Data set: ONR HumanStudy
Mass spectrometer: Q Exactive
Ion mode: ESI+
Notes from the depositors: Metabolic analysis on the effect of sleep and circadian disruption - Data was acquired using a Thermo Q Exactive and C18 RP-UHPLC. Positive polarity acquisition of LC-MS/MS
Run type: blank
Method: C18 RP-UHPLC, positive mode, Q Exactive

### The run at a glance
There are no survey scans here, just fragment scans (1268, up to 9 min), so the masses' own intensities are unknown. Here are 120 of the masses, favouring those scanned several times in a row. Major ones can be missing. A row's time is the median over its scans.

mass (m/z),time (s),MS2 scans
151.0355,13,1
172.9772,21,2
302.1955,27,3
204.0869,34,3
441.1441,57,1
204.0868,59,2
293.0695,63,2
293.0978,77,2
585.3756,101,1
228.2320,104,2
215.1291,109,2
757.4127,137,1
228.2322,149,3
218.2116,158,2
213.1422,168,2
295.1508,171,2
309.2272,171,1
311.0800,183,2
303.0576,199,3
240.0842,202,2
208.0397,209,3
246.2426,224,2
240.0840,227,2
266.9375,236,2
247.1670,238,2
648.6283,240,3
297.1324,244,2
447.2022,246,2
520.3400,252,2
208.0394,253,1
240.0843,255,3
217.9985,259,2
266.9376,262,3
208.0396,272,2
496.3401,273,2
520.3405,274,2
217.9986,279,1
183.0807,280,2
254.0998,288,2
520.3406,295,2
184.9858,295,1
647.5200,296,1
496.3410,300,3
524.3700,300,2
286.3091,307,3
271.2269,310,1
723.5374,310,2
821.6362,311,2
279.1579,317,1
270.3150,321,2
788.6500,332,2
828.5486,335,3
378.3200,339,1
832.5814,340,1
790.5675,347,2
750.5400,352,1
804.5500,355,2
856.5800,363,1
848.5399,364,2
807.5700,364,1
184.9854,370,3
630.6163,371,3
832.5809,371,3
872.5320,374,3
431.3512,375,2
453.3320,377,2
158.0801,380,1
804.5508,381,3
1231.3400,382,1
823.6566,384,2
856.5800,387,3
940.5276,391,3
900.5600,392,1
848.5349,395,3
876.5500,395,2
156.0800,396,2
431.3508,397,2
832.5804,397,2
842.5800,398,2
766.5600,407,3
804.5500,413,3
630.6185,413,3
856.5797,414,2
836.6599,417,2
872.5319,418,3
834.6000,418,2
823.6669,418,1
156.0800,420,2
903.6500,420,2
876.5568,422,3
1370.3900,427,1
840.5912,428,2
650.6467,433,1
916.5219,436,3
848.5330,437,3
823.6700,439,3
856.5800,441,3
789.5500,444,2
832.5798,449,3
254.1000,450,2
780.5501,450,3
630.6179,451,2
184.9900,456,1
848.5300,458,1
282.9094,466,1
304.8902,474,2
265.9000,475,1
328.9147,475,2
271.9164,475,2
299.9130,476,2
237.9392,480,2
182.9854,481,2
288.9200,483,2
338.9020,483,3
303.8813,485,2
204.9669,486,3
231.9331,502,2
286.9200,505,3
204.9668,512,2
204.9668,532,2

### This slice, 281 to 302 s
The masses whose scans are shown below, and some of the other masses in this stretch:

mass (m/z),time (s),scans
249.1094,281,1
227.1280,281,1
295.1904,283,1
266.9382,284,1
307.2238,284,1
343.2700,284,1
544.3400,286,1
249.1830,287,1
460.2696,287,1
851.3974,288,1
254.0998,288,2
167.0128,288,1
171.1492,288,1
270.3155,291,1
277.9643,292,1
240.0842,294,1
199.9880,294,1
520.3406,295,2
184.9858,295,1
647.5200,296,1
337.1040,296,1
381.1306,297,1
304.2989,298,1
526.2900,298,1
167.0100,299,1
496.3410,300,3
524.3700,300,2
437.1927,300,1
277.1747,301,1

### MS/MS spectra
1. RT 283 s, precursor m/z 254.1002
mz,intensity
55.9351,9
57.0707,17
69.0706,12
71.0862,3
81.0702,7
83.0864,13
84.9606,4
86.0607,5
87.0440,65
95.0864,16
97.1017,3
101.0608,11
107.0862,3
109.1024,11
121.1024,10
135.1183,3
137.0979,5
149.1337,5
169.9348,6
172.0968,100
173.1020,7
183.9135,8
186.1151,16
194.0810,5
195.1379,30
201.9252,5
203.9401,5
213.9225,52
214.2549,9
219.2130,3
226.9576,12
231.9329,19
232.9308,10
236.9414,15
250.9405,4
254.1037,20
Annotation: [M+Na]+ of C10H17NO5; best candidate, uncertain: 2-[acetyl(2-acetyloxyethyl)amino]ethyl acetate, CC(=O)OCCN(CCOC(C)=O)C(C)=O. Confidence 0.66. Class: Carboxylic acids and derivatives.
Candidates for C10H17NO5 [M+Na]+, with the chance of each: 2-[acetyl(2-acetyloxyethyl)amino]ethyl acetate, CC(=O)OCCN(CCOC(C)=O)C(C)=O: 0.66; not listed: 0.34
Annotated peaks: 194.0810 = C10H12NO3+; 172.0968 = C8H14NO3+ (C2H3NaO2 lost); 95.0864 = C7H11+ (C3H6NNaO5 lost); 87.0440 = C4H7O2+ (C6H10NNaO3 lost); 86.0607 = C4H8NO+ (C6H9NaO4 lost); 83.0864 = C6H11+ (C4H6NNaO5 lost); 81.0702 = C6H9+ (C4H8NNaO5 lost); 69.0706 = C5H9+ (C5H8NNaO5 lost); 57.0707 = C4H9+ (C6H8NNaO5 lost)

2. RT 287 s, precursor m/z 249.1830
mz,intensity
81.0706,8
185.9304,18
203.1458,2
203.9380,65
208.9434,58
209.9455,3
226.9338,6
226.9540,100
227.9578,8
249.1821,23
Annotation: Reads as inorganic or metal-containing ion. Confidence 0.80.

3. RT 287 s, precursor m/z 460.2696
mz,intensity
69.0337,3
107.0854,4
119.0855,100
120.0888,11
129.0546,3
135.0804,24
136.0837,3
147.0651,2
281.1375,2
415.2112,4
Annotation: C26H38NO6+; most likely C26H34O6 as [M+NH4]+. No structure assigned. This scan alone may not settle the call. Confidence 0.70.
Annotated peaks: 135.0804 = C9H11O+; 119.0855 = C9H11+; 107.0854 = C8H11+

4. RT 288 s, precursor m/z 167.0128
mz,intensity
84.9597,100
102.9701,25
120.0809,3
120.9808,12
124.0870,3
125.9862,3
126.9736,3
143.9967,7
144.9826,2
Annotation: Reads as inorganic or metal-containing ion. Confidence 0.80.

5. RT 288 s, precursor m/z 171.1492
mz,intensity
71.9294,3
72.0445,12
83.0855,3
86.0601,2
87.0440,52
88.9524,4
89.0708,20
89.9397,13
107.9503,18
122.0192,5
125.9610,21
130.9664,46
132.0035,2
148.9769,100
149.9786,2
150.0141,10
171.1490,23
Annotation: Best ion formula, uncertain: C9H19N2O+. Much of the strong signal is not assigned to this ion.

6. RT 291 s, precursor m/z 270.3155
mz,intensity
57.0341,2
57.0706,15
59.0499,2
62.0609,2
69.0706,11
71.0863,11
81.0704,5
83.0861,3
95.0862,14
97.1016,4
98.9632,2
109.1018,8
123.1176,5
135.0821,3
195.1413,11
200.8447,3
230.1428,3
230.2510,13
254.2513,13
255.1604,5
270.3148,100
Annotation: Ion formula C18H40N+; adduct and structure open. May be an in-source fragment.

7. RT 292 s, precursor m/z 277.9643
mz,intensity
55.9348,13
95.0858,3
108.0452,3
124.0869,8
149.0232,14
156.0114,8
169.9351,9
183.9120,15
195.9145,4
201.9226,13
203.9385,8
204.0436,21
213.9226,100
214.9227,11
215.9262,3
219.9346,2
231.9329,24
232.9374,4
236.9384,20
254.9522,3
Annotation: Reads as inorganic or metal-containing ion. Confidence 0.80.

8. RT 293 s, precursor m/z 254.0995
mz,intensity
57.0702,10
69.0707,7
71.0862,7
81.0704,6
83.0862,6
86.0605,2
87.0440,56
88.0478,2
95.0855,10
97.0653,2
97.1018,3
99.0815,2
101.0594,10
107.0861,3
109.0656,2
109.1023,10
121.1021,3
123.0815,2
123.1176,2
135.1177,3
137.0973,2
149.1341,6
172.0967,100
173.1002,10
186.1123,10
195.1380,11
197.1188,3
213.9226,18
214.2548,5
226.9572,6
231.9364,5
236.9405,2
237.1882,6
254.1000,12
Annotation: [M+Na]+ of C10H17NO5; best candidate, uncertain: 2-[acetyl(2-acetyloxyethyl)amino]ethyl acetate, CC(=O)OCCN(CCOC(C)=O)C(C)=O. Confidence 0.64. Class: Carboxylic acids and derivatives.
Candidates for C10H17NO5 [M+Na]+, with the chance of each: 2-[acetyl(2-acetyloxyethyl)amino]ethyl acetate, CC(=O)OCCN(CCOC(C)=O)C(C)=O: 0.64; not listed: 0.36
Annotated peaks: 254.1000 = C10H17NNaO5+ (precursor); 186.1123 = C9H16NO3+ (CHNaO2 lost); 172.0967 = C8H14NO3+ (C2H3NaO2 lost); 101.0594 = C5H9O2+ (C5H8NNaO3 lost); 95.0855 = C7H11+ (C3H6NNaO5 lost); 87.0440 = C4H7O2+ (C6H10NNaO3 lost); 83.0862 = C6H11+ (C4H6NNaO5 lost); 81.0704 = C6H9+ (C4H8NNaO5 lost); 71.0862 = C5H11+ (C5H6NNaO5 lost); 69.0707 = C5H9+ (C5H8NNaO5 lost); 57.0702 = C4H9+ (C6H8NNaO5 lost)

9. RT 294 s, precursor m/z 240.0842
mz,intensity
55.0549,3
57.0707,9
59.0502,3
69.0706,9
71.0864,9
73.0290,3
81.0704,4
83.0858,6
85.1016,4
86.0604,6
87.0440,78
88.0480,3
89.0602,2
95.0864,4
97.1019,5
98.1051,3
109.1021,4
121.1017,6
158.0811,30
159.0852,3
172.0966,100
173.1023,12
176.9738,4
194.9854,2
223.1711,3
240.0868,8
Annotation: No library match. Ranked ion formulas (unconfirmed): C9H15NNaO5+ 0.09.

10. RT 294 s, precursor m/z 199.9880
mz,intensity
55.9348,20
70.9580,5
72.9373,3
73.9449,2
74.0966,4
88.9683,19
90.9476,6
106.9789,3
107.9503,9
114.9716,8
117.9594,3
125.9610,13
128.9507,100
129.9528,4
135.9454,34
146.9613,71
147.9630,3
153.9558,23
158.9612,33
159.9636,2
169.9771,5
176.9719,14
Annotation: Reads as inorganic or metal-containing ion. Confidence 0.80.

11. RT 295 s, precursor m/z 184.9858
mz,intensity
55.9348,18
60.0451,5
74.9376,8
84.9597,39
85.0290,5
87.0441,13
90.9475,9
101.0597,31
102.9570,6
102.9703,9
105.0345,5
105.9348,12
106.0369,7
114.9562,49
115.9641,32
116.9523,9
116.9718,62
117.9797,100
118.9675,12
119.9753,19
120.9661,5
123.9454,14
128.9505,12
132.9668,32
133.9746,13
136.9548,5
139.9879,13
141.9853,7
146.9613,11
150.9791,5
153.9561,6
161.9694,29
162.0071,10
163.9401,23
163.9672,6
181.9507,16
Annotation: Reads as inorganic or metal-containing ion. Confidence 0.80.

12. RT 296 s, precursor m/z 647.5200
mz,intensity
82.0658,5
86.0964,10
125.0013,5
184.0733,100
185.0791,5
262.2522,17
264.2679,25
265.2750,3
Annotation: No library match. Formula: undetermined.

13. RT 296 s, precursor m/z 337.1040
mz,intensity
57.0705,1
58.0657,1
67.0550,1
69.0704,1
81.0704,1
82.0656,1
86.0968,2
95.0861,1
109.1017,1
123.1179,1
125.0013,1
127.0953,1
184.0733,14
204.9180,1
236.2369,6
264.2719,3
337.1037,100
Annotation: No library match. Formula: undetermined.

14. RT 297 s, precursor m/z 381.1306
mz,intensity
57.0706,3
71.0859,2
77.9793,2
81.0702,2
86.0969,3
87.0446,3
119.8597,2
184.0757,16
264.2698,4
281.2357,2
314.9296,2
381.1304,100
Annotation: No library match. Ranked ion formulas (unconfirmed): C17H21N2O8+ 0.10.

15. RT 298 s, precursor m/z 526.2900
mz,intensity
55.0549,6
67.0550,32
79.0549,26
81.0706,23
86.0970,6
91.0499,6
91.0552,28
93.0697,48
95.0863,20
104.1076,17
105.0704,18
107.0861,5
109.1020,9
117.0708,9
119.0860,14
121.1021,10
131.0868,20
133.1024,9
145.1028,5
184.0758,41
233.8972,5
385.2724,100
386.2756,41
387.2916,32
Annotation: Ion formula C27H45NO7P+; adduct and structure open. Confidence 1.00. Class: Glycerophospholipids.
Annotated peaks: 184.0758 = C12H10NO+; 119.0860 = C9H11+; 117.0708 = C9H9+; 109.1020 = C8H13+; 107.0861 = C8H11+; 105.0704 = C8H9+; 104.1076 = C5H14NO+; 95.0863 = C7H11+; 93.0697 = C7H9+; 91.0552 = C7H7+; 86.0970 = C5H12N+; 81.0706 = C6H9+; 79.0549 = C6H7+; 67.0550 = C5H7+; 55.0549 = C4H7+

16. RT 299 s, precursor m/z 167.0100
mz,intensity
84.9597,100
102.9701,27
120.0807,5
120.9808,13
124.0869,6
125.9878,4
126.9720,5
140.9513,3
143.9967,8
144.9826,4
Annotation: Probably not a sample metabolite as such: calcium adduct ion, CaC5H7N2O2+. Confidence 0.89.

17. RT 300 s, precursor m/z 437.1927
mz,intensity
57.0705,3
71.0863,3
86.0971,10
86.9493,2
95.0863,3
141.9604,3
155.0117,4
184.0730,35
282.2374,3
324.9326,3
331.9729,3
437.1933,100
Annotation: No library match. Formula: undetermined.

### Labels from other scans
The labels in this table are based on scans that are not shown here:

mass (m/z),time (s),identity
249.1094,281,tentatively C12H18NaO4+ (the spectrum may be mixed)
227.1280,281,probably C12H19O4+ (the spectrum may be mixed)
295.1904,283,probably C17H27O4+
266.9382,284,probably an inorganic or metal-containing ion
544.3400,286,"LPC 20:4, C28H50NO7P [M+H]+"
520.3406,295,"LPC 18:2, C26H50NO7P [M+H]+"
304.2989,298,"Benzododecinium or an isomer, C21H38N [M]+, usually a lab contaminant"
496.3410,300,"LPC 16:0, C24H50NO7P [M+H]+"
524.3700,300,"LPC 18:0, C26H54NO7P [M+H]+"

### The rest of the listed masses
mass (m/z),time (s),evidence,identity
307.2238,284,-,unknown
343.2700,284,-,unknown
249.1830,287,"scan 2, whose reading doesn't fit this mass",unknown
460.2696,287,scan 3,probably C26H34O6 [M+NH4]+
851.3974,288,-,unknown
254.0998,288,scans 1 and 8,"tentatively 2-[acetyl(2-acetyloxyethyl)amino]ethyl acetate, C10H17NO5 [M+Na]+, usually a lab contaminant"
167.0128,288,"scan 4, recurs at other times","probably an inorganic or metal-containing ion (perhaps background, or a peak's tail)"
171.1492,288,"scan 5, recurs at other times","tentatively C9H19N2O+ (the spectrum may be mixed) (perhaps background, or a peak's tail)"
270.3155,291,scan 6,probably C18H40N+
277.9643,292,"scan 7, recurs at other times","probably an inorganic or metal-containing ion (perhaps background, or a peak's tail)"
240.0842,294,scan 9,unknown
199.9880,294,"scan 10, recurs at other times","probably an inorganic or metal-containing ion (perhaps background, or a peak's tail)"
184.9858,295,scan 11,probably an inorganic or metal-containing ion
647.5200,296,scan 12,unknown
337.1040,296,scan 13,unknown
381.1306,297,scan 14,unknown
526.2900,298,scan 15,C27H45NO7P+
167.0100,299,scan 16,probably a calcium adduct ion
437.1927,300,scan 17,unknown
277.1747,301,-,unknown